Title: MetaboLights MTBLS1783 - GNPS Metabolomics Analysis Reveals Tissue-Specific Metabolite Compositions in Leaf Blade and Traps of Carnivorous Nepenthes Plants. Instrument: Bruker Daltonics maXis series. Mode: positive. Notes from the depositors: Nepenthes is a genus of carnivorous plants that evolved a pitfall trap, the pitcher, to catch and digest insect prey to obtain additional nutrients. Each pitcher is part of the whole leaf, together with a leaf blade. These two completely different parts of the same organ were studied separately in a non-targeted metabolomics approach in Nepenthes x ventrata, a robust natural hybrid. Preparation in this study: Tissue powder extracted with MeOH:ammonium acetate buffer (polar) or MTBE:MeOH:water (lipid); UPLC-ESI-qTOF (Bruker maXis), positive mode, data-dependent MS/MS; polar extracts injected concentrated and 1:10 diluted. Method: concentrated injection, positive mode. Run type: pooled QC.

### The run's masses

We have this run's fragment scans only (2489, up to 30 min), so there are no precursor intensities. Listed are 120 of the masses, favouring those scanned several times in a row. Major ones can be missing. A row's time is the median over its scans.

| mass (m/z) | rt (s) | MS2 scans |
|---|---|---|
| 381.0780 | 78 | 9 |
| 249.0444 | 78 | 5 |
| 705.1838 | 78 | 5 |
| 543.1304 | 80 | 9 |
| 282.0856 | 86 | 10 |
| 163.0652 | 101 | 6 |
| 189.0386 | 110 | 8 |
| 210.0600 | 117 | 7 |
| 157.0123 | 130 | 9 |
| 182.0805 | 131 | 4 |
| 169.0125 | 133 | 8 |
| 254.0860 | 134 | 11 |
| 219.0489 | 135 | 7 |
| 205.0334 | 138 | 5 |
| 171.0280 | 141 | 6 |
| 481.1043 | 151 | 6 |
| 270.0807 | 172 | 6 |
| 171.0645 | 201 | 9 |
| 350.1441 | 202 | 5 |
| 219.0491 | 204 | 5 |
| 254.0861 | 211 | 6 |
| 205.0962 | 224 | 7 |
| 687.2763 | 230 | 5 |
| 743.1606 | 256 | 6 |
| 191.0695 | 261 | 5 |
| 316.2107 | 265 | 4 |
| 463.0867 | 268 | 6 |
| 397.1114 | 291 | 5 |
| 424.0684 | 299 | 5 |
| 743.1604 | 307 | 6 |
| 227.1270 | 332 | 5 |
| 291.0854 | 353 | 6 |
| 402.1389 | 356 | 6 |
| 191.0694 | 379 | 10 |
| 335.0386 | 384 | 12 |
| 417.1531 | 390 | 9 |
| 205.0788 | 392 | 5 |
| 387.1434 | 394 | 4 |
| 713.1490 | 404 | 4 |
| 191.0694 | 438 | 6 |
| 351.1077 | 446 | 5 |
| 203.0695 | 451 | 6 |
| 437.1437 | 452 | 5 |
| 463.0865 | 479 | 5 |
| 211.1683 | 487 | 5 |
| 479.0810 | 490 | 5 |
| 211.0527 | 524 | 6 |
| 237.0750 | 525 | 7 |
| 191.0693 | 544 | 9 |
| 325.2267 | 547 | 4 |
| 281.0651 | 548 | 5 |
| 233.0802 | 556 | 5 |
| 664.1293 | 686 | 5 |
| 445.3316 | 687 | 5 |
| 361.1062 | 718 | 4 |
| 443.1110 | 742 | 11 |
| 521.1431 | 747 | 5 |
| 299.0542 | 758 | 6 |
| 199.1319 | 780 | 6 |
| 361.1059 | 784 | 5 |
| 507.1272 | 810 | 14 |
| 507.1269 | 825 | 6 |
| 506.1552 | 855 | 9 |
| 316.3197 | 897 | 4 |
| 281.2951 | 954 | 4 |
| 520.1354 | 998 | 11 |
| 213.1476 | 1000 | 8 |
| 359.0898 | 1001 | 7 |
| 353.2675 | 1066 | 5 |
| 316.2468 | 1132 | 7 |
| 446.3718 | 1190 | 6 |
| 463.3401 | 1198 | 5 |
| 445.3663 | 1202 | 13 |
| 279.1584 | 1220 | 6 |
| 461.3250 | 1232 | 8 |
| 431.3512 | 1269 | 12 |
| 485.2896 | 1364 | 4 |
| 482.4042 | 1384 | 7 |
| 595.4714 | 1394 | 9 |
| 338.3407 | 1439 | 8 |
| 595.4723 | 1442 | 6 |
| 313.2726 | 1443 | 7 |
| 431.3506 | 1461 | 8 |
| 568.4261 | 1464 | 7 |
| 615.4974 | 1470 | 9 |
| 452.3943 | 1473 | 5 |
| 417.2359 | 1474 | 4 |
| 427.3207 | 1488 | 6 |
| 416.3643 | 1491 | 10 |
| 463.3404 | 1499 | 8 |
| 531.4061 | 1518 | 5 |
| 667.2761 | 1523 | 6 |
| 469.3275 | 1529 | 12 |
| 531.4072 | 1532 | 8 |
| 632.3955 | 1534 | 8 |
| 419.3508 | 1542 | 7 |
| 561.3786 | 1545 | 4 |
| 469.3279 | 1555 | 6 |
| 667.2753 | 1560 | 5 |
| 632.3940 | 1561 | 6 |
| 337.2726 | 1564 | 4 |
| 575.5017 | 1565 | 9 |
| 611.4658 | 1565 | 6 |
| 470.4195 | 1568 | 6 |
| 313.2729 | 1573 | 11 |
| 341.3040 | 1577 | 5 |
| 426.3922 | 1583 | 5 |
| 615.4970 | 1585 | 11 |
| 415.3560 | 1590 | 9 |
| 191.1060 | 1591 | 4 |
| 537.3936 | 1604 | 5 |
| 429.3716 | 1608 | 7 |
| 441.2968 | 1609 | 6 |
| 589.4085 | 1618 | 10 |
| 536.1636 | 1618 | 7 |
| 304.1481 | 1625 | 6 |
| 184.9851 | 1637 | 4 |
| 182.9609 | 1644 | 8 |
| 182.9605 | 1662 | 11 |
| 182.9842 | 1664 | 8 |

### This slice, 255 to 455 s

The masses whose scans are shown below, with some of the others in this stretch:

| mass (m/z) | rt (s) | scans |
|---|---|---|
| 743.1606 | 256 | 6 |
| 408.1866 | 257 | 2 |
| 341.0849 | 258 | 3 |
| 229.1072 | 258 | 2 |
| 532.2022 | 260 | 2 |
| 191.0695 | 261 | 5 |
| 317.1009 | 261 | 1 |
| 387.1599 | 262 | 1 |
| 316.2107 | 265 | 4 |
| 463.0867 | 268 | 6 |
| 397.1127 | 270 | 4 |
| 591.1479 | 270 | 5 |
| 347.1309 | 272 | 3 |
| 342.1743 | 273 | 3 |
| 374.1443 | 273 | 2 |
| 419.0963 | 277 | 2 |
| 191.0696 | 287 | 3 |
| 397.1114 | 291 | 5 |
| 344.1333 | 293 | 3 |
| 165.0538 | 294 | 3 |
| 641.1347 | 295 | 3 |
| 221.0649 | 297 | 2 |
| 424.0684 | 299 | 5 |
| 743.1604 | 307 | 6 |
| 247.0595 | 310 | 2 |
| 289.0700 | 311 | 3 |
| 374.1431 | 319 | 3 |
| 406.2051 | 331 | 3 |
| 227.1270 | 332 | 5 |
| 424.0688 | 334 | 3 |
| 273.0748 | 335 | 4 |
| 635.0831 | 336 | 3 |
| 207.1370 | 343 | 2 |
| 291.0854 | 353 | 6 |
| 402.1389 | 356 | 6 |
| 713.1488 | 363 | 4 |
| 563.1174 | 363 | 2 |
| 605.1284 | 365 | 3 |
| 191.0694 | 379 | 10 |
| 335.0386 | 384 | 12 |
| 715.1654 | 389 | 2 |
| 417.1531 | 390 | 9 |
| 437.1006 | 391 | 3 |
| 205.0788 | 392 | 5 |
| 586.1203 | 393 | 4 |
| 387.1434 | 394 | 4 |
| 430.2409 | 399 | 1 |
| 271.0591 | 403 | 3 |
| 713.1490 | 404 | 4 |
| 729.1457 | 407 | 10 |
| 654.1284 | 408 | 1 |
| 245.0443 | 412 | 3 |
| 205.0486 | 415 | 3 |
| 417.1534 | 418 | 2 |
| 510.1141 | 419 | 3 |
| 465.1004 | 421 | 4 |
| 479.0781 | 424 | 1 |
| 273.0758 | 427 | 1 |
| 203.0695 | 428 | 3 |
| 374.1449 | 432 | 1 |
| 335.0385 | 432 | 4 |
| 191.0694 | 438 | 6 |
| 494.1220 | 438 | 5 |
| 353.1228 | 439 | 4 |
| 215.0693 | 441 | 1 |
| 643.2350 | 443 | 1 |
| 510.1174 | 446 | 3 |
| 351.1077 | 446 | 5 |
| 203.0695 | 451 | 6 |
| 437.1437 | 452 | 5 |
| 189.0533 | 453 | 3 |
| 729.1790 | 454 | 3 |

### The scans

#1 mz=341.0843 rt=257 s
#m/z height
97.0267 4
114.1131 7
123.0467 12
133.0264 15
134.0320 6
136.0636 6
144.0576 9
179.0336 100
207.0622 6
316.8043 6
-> Likely Esculin, O=c1ccc2cc(OC3OC(CO)C(O)C(O)C3O)c(O)cc2o1 or a close isomer (C15H16O9, [M+H]+). (p = 0.73). Class: Coumarins and derivatives. A better scan would help confirm this.
Peak formulas, by exact mass:
- 179.0336: C9H7O4+

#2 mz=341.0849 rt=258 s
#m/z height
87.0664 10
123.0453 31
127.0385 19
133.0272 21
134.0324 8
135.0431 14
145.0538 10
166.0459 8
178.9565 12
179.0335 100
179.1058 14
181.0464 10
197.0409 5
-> Ion formula C15H17O9+; adduct and structure open. A better scan would help confirm this. (p = 0.92).
Peak formulas, by exact mass:
- 127.0385: C6H7O3+
- 135.0431: C8H7O2+
- 179.0335: C9H7O4+
- 179.1058: C11H15O2+
Possible structures for C15H16O9 [M+H]+ (probability):
- Esculin, O=c1ccc2cc(OC3OC(CO)C(O)C(O)C3O)c(O)cc2o1 (0.13)
- O=c1ccc2c(O)cc(OC3OC(CO)C(O)C(O)C3O)cc2o1 (0.07)
- Daphnin, O=c1ccc2ccc(OC3OC(CO)C(O)C(O)C3O)c(O)c2o1 (0.06)
- not listed (0.74)

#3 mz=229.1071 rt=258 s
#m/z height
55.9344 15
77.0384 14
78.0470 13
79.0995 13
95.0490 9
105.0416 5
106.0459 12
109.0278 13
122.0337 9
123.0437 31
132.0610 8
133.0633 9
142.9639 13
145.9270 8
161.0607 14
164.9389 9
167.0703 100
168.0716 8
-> C11H17O5+; most likely C11H16O5 as [M+H]+. No structure assigned. (p = 0.92). Class: Phenols. A better scan would help confirm this.
Peak formulas, by exact mass:
- 77.0384: C6H5+
- 78.0470: C6H6+•
- 95.0490: C6H7O+
- 109.0278: C6H5O2+
- 123.0437: C7H7O2+
- 167.0703: C9H11O3+ loss of C2H6O2
Possible structures for C11H16O5 [M+H]+ (probability):
- 3-(4-hydroxy-3,5-dimethoxyphenyl)propane-1,2-diol, COc1cc(CC(O)CO)cc(OC)c1O (0.44)
- not listed (0.56)

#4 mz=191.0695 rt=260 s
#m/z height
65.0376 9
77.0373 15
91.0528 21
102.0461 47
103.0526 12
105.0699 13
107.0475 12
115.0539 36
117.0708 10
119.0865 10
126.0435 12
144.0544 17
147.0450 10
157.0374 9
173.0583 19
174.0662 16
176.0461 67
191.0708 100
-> Ion formula C11H11O3+; adduct and structure open. A better scan would help confirm this. (p = 0.97).
Peak formulas, by exact mass:
- 65.0376: C5H5+
- 102.0461: C8H6+•
- 105.0699: C8H9+ loss of C3H2O3
- 115.0539: C9H7+ loss of C2H4O3
- 176.0461: C10H8O3+•
- 191.0708: C11H11O3+ precursor

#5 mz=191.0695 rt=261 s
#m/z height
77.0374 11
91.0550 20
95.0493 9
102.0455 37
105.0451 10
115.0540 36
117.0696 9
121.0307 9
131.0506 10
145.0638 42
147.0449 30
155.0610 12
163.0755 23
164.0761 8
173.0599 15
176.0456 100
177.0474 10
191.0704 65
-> Ion formula C11H11O3+; adduct and structure open. A better scan would help confirm this. (p = 0.97).
Peak formulas, by exact mass:
- 91.0550: C7H7+
- 95.0493: C6H7O+ loss of C5H4O2
- 102.0455: C8H6+•
- 115.0540: C9H7+ loss of C2H4O3
- 117.0696: C9H9+ loss of C2H2O3
- 145.0638: C10H9O+ loss of CH2O2
- 147.0449: C9H7O2+ loss of C2H4O
- 163.0755: C10H11O2+ loss of CO
- 173.0599: C11H9O2+ loss of H2O
- 191.0704: C11H11O3+ precursor

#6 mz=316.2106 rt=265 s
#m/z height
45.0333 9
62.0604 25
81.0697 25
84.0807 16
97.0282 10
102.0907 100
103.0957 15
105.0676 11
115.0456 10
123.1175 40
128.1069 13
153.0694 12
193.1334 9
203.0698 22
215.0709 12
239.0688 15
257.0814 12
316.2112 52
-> C16H30NO5+; most likely C16H29NO5 as [M+H]+. No structure assigned. (p = 0.70).
Peak formulas, by exact mass:
- 45.0333: C2H5O+
- 62.0604: C2H8NO+
- 81.0697: C6H9+
- 84.0807: C5H10N+
- 97.0282: C5H5O2+
- 102.0907: C5H12NO+
- 123.1175: C9H15+
- 128.1069: C7H14NO+
- 153.0694: C12H9+
- 316.2112: C16H30NO5+ precursor
Possible structures for C16H29NO5 [M+H]+ (probability):
- COC(=O)CCC(=O)OCCN1C(C)(C)CC(O)CC1(C)C (0.15)
- not listed (0.85)

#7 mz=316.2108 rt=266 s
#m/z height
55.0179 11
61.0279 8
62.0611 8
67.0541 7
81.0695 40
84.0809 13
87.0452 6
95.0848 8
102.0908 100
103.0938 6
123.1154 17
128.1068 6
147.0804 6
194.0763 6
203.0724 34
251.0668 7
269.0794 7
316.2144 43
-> Ion formula probably C16H30NO5+. (p = 0.82).
Peak formulas, by exact mass:
- 55.0179: C3H3O+
- 61.0279: C2H5O2+
- 67.0541: C5H7+
- 81.0695: C6H9+
- 84.0809: C5H10N+
- 95.0848: C7H11+
- 102.0908: C5H12NO+
- 128.1068: C7H14NO+
- 147.0804: C10H11O+
- 316.2144: C16H30NO5+ precursor

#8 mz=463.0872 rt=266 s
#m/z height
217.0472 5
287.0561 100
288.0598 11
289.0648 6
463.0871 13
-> Ion formula C21H19O12+; adduct and structure open. A better scan would help confirm this.

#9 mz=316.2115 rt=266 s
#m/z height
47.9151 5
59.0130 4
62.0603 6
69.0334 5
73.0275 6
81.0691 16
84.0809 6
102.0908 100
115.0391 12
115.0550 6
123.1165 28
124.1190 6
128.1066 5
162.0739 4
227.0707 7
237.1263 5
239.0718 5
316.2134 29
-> C16H30NO5+; most likely C16H29NO5 as [M+H]+. No structure assigned. A better scan would help confirm this. (p = 0.76).
Peak formulas, by exact mass:
- 59.0130: C2H3O2+
- 62.0603: C2H8NO+
- 69.0334: C4H5O+
- 73.0275: C3H5O2+
- 81.0691: C6H9+
- 84.0809: C5H10N+
- 102.0908: C5H12NO+
- 115.0391: C5H7O3+
- 115.0550: C9H7+
- 123.1165: C9H15+
- 128.1066: C7H14NO+
- 316.2134: C16H30NO5+ precursor
Possible structures for C16H29NO5 [M+H]+ (probability):
- COC(=O)CCC(=O)OCCN1C(C)(C)CC(O)CC1(C)C (0.24)
- not listed (0.76)

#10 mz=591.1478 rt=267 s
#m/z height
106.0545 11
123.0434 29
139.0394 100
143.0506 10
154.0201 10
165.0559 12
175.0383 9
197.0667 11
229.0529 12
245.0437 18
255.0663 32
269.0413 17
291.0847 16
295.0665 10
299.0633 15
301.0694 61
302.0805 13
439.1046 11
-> Ion formula probably C23H31N2O14S+. (p = 0.57). Class: Flavonoids.
Peak formulas, by exact mass:
- 123.0434: C7H7O2+
- 139.0394: C7H7O3+
- 154.0201: C6H6N2OS+•
- 175.0383: C10H7O3+
- 229.0529: C10H13O4S+
- 295.0665: C10H15O10+
- 299.0633: C19H11N2S+
- 302.0805: C19H12NO3+
- 439.1046: C20H23O9S+

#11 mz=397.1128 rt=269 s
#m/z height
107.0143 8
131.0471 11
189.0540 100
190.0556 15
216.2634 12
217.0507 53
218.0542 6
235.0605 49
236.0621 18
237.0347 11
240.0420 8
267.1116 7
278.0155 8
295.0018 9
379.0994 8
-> Losses from the precursor: C6H10O5 to 235.0605, C6H12O6 to 217.0507.

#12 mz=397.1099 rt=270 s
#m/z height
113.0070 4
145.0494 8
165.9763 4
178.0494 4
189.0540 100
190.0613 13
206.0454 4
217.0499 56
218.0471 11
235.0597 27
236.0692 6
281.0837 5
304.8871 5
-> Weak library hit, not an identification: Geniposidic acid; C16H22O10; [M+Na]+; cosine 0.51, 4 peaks.

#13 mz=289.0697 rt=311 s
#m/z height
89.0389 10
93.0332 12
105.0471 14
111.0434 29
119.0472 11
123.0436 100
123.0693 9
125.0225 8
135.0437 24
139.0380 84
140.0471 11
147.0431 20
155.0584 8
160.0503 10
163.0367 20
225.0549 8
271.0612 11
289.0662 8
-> Ion formula C15H13O6+; adduct and structure open. A better scan would help confirm this. (p = 0.98).
Peak formulas, by exact mass:
- 89.0389: C7H5+
- 93.0332: C6H5O+
- 111.0434: C6H7O2+
- 123.0436: C7H7O2+
- 125.0225: C6H5O3+
- 135.0437: C8H7O2+
- 139.0380: C7H7O3+
- 140.0471: C7H8O3+•
- 147.0431: C9H7O2+
- 225.0549: C14H9O3+ loss of CH2O2 + H2O

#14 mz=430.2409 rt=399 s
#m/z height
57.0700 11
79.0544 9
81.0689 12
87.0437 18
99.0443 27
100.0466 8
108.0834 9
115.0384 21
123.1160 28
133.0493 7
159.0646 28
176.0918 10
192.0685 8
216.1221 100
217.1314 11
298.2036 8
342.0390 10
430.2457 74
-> [M+H]+ of C21H35NO8, probably COC(=O)CCC(=O)OCCN1C(C)(C)CC(OC(=O)CCC(=O)OC)CC1(C)C. (p = 0.74).
Peak formulas, by exact mass:
- 57.0700: C4H9+
- 79.0544: C6H7+
- 81.0689: C6H9+
- 87.0437: C4H7O2+ (*CCC(=O)OC)
- 99.0443: C5H7O2+
- 115.0384: C5H7O3+ (*C(=O)CCC(=O)OC)
- 123.1160: C9H15+
- 133.0493: C5H9O4+ (*OC(=O)CCC(=O)OC)
- 159.0646: C7H11O4+ (*CCOC(=O)CCC(=O)OC)
- 176.0918: C7H14NO4+
- 216.1221: C10H18NO4+
- 430.2457: C21H36NO8+ precursor
Possible structures for C21H35NO8 [M+H]+ (probability):
- COC(=O)CCC(=O)OCCN1C(C)(C)CC(OC(=O)CCC(=O)OC)CC1(C)C (0.74)
- not listed (0.26)

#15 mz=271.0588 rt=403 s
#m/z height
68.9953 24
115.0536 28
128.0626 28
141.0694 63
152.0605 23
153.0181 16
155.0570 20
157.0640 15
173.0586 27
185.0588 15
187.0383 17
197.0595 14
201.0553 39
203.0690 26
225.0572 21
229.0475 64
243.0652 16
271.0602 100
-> Ion formula C15H11O5+; adduct and structure open.

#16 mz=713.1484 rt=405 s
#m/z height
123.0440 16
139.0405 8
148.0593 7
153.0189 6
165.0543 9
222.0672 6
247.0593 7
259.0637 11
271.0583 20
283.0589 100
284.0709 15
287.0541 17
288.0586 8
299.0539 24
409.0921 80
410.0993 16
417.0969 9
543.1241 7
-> C37H29O15+; most likely C37H28O15 as [M+H]+. No structure assigned. (p = 0.85).
Peak formulas, by exact mass:
- 123.0440: C7H7O2+
- 153.0189: C7H5O4+
- 165.0543: C9H9O3+
- 247.0593: C13H11O5+
- 283.0589: C16H11O5+
- 287.0541: C15H11O6+
- 299.0539: C16H11O6+
- 409.0921: C22H17O8+
- 410.0993: C22H18O8+•
- 417.0969: C24H17O7+

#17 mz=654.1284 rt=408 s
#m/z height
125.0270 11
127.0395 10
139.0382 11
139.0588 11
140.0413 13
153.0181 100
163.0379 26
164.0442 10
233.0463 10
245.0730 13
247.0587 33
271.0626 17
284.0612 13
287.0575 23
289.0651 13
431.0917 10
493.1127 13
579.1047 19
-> Ion formula probably C27H28NO18+. (p = 0.86).
Peak formulas, by exact mass:
- 127.0395: C6H7O3+
- 139.0382: C7H7O3+
- 153.0181: C7H5O4+
- 163.0379: C9H7O3+
- 284.0612: C8H14NO10+
- 431.0917: C13H21NO15+•
- 493.1127: C26H21O10+
- 579.1047: C21H25NO18+•

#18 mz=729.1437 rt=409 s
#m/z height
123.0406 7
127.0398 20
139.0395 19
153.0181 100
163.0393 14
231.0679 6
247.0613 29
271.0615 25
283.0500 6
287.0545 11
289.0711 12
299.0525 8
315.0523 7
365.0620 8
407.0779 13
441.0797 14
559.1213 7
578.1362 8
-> C37H29O16+; most likely C37H28O16 as [M+H]+. No structure assigned. (p = 0.76).
Peak formulas, by exact mass:
- 127.0398: C6H7O3+
- 139.0395: C7H7O3+
- 153.0181: C7H5O4+
- 163.0393: C9H7O3+
- 287.0545: C15H11O6+
- 289.0711: C15H13O6+
- 441.0797: C22H17O10+
- 559.1213: C30H23O11+

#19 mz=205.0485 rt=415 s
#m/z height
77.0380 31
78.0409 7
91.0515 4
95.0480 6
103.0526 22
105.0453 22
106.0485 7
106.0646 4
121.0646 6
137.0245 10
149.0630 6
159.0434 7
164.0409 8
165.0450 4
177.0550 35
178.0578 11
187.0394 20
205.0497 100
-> Ion formula C11H9O4+; adduct and structure open.

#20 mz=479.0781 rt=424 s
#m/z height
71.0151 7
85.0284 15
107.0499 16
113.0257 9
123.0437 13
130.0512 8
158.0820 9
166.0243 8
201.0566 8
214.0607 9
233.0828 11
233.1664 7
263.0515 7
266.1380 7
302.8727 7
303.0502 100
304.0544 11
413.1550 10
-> Likely Quercetin-3-O-glucuronide, O=C(O)C1OC(Oc2c(-c3ccc(O)c(O)c3)oc3cc(O)cc(O)c3c2=O)C(O)C(O)C1O or a close isomer (C21H18O13, [M+H]+). A better scan would help confirm this. (p = 0.80).
Peak formulas, by exact mass:
- 85.0284: C4H5O2+
- 107.0499: C7H7O+
- 123.0437: C7H7O2+
- 303.0502: C15H11O7+
Possible structures for C21H18O13 [M+H]+ (probability):
- Quercetin-3-O-glucuronide, O=C(O)C1OC(Oc2c(-c3ccc(O)c(O)c3)oc3cc(O)cc(O)c3c2=O)C(O)C(O)C1O (0.21)
- not listed (0.79)

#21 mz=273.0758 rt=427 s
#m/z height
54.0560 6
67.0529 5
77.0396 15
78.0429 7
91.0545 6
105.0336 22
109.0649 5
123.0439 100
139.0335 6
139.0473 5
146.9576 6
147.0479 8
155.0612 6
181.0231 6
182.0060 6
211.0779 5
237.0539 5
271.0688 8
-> C15H13O5+; most likely C15H12O5 as [M+H]+. No structure assigned. A better scan would help confirm this. (p = 0.84).
Peak formulas, by exact mass:
- 91.0545: C7H7+
- 105.0336: C7H5O+
- 109.0649: C7H9O+
- 123.0439: C7H7O2+
- 237.0539: C15H9O3+ loss of 2 H2O

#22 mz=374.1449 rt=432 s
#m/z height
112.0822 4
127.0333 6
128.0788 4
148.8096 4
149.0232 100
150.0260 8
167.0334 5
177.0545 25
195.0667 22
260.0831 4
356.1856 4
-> No annotation.

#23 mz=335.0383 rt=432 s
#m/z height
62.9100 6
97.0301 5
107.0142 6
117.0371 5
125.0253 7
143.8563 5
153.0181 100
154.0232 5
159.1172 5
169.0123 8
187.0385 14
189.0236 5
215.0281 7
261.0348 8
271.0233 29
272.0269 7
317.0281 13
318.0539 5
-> Ion formula C15H11O9+; adduct and structure open. A better scan would help confirm this. (p = 0.93).
Peak formulas, by exact mass:
- 153.0181: C7H5O4+
- 169.0123: C7H5O5+
- 187.0385: C11H7O3+
- 317.0281: C15H9O8+ loss of H2O

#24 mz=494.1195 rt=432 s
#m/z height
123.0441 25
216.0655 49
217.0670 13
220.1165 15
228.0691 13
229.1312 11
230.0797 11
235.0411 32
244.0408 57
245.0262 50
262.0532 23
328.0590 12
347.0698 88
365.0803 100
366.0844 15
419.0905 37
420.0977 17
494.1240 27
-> Ion formula probably C21H24N3O9S+. (p = 0.55).
Peak formulas, by exact mass:
- 123.0441: C7H7O2+
- 228.0691: C10H14NO3S+
- 230.0797: C5H16N3O5S+
- 244.0408: C4H10N3O9+
- 245.0262: C13H9O3S+
- 262.0532: C13H12NO3S+
- 347.0698: C16H15N2O5S+
- 365.0803: C16H17N2O6S+
- 419.0905: C19H19N2O7S+ loss of C2H5NO2
- 420.0977: C19H20N2O7S+•
- 494.1240: C21H24N3O9S+ precursor
Possible structures for C21H23N3O9S [M+H]+ (probability):
- CC1=C(SCC(NC(=O)CCC(N)C(=O)O)C(=O)NCC(=O)O)C(=O)c2c(O)cccc2C1=O (0.12)
- not listed (0.88)

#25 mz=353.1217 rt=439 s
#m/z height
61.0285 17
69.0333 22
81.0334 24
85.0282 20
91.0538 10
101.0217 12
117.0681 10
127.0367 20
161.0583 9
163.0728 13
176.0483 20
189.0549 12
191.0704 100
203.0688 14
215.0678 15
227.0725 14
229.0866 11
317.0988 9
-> C17H21O8+; most likely C17H20O8 as [M+H]+. No structure assigned. (p = 0.78).
Peak formulas, by exact mass:
- 61.0285: C2H5O2+
- 69.0333: C4H5O+
- 81.0334: C5H5O+
- 85.0282: C4H5O2+
- 91.0538: C7H7+
- 189.0549: C11H9O3+
- 191.0704: C11H11O3+
- 229.0866: C14H13O3+

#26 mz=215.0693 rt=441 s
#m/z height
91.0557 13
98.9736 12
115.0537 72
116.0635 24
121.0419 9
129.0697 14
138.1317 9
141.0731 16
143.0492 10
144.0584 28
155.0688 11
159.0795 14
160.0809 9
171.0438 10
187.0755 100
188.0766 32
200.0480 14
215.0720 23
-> Ion formula C13H11O3+; adduct and structure open. A better scan would help confirm this. (p = 0.97).
Peak formulas, by exact mass:
- 115.0537: C9H7+
- 129.0697: C10H9+ loss of C3H2O3
- 143.0492: C10H7O+ loss of C3H4O2
- 159.0795: C11H11O+ loss of C2O2
- 171.0438: C11H7O2+ loss of C2H4O
- 187.0755: C12H11O2+ loss of CO
- 215.0720: C13H11O3+ precursor
Possible structures for C13H10O3 [M+H]+ (probability):
- 4,5'-Dimethylangelicin, Cc1cc2c(ccc3c(C)cc(=O)oc32)o1 (0.08)
- anhydrobarakol, Cc1cc2cc(=O)cc3oc(C)cc(o1)c23 (0.05)
- not listed (0.87)

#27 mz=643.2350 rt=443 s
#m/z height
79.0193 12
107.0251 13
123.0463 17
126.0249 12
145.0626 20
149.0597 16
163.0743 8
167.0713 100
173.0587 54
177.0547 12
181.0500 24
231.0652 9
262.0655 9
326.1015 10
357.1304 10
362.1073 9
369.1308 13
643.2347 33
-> Ion formula probably C33H39O13+. A better scan would help confirm this.

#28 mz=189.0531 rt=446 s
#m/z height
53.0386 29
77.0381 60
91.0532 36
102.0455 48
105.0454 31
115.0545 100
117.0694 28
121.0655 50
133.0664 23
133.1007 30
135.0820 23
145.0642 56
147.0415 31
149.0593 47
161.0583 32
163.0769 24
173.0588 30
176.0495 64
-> Ion formula C11H9O3+; adduct and structure open. A better scan would help confirm this.

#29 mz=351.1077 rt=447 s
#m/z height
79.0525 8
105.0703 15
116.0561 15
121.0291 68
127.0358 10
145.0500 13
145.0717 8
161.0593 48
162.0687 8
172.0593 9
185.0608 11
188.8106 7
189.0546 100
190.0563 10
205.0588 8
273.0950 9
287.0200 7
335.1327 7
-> Ion formula probably C17H19O8+. A better scan would help confirm this. (p = 0.79).
Peak formulas, by exact mass:
- 105.0703: C8H9+
- 121.0291: C7H5O2+
- 145.0500: C6H9O4+
- 161.0593: C10H9O2+
- 189.0546: C11H9O3+

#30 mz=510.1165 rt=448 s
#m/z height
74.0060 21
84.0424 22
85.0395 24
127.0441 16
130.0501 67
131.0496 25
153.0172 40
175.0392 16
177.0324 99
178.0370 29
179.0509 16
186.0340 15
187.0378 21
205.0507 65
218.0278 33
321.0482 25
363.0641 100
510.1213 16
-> Low-mass fragments fit 130.0501 C5H8NO3+, 85.0395 C3H5N2O+.

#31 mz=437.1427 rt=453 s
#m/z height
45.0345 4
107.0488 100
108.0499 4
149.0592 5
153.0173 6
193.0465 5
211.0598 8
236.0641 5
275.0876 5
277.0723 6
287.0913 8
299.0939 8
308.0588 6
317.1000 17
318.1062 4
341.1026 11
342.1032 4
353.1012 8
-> Tentatively Nothofagin, O=C(CCc1ccc(O)cc1)c1c(O)cc(O)c(C2OC(CO)C(O)C(O)C2O)c1O or a related isomer (C21H24O10, [M+H]+). (p = 0.69).
Peak formulas, by exact mass:
- 107.0488: C7H7O+
- 149.0592: C9H9O2+
- 153.0173: C7H5O4+
- 211.0598: C10H11O5+
- 287.0913: C16H15O5+
- 341.1026: C19H17O6+
- 353.1012: C20H17O6+
Possible structures for C21H24O10 [M+H]+ (probability):
- Nothofagin, O=C(CCc1ccc(O)cc1)c1c(O)cc(O)c(C2OC(CO)C(O)C(O)C2O)c1O (0.44)
- Phloridzin, O=C(CCc1ccc(O)cc1)c1c(O)cc(O)cc1OC1OC(CO)C(O)C(O)C1O (0.03)
- not listed (0.53)

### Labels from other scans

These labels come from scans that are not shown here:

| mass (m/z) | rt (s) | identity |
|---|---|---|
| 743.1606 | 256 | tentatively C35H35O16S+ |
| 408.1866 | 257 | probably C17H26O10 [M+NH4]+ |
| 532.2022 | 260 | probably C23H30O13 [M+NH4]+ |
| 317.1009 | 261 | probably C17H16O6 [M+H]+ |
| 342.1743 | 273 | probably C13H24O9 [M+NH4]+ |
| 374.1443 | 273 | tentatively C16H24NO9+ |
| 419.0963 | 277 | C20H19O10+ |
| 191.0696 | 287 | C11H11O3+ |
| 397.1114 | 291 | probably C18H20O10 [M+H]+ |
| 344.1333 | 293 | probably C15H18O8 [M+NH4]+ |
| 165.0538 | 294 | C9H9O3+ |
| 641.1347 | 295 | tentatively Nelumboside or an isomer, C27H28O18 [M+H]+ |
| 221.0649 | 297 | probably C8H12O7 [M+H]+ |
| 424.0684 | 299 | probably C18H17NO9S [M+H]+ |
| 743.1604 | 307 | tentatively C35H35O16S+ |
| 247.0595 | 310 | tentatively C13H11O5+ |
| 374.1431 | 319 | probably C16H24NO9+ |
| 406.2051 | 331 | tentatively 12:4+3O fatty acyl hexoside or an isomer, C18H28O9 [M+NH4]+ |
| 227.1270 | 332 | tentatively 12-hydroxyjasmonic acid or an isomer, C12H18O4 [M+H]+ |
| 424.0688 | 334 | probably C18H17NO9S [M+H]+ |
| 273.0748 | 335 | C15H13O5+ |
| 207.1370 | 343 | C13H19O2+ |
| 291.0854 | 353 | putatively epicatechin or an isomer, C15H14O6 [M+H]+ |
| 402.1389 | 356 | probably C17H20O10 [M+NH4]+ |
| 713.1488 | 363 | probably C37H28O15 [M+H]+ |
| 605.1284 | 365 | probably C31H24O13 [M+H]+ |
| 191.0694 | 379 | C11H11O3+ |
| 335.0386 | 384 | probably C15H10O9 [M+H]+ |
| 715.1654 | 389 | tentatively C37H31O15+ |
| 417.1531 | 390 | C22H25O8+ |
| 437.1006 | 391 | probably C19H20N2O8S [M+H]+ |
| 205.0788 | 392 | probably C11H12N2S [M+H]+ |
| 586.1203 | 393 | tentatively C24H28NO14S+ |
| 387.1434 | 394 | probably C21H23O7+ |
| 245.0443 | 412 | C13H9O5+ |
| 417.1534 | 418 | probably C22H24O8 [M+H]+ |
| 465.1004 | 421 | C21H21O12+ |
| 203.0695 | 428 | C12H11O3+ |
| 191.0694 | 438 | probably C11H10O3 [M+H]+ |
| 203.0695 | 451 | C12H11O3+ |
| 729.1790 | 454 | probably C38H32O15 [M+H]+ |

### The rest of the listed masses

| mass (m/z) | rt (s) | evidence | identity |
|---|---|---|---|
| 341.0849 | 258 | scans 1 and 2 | likely Esculin or an isomer, C15H16O9 [M+H]+ |
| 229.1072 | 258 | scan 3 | probably C11H16O5 [M+H]+ |
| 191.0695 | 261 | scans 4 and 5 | probably C11H11O3+ |
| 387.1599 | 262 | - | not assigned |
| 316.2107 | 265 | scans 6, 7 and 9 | probably C16H29NO5 [M+H]+ |
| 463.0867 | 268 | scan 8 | probably C21H19O12+ |
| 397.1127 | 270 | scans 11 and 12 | not assigned |
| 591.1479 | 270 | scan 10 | tentatively C23H31N2O14S+ |
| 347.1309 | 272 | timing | probably [M+Na]+ of the molecule that gives 342.1743 (C13H24O9) |
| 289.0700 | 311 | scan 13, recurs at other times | probably C15H13O6+ (perhaps background, or a peak's tail) |
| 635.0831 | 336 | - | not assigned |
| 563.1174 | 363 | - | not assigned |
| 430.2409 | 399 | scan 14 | likely COC(=O)CCC(=O)OCCN1C(C)(C)CC(OC(=O)CCC(=O)OC)CC1(C)C, C21H35NO8 [M+H]+, usually a lab contaminant |
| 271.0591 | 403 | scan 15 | probably C15H11O5+ |
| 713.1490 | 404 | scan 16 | probably C37H28O15 [M+H]+ |
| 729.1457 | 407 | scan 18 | probably C37H28O16 [M+H]+ |
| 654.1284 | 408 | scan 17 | tentatively C27H28NO18+ |
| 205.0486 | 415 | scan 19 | probably C11H9O4+ |
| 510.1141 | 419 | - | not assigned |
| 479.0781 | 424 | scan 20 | likely Quercetin-3-O-glucuronide or an isomer, C21H18O13 [M+H]+ |
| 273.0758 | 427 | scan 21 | probably C15H12O5 [M+H]+ |
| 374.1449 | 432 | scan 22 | not assigned |
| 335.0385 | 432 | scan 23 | probably C15H11O9+ |
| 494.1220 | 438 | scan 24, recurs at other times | tentatively C21H24N3O9S+ (perhaps background, or a peak's tail) |
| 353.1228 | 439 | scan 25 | probably C17H20O8 [M+H]+ |
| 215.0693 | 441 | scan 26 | probably C13H11O3+ |
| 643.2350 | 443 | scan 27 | tentatively C33H39O13+ |
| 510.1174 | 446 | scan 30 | not assigned |
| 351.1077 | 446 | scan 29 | tentatively C17H19O8+ |
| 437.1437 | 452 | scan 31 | tentatively Nothofagin or an isomer, C21H24O10 [M+H]+ |
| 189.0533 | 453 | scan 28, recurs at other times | probably C11H9O3+ (perhaps background, or a peak's tail) |

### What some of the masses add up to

- At 273 s, 2 masses probably come from one molecule, C13H24O9: 342.1743 [M+NH4]+ and 347.1309 [M+Na]+.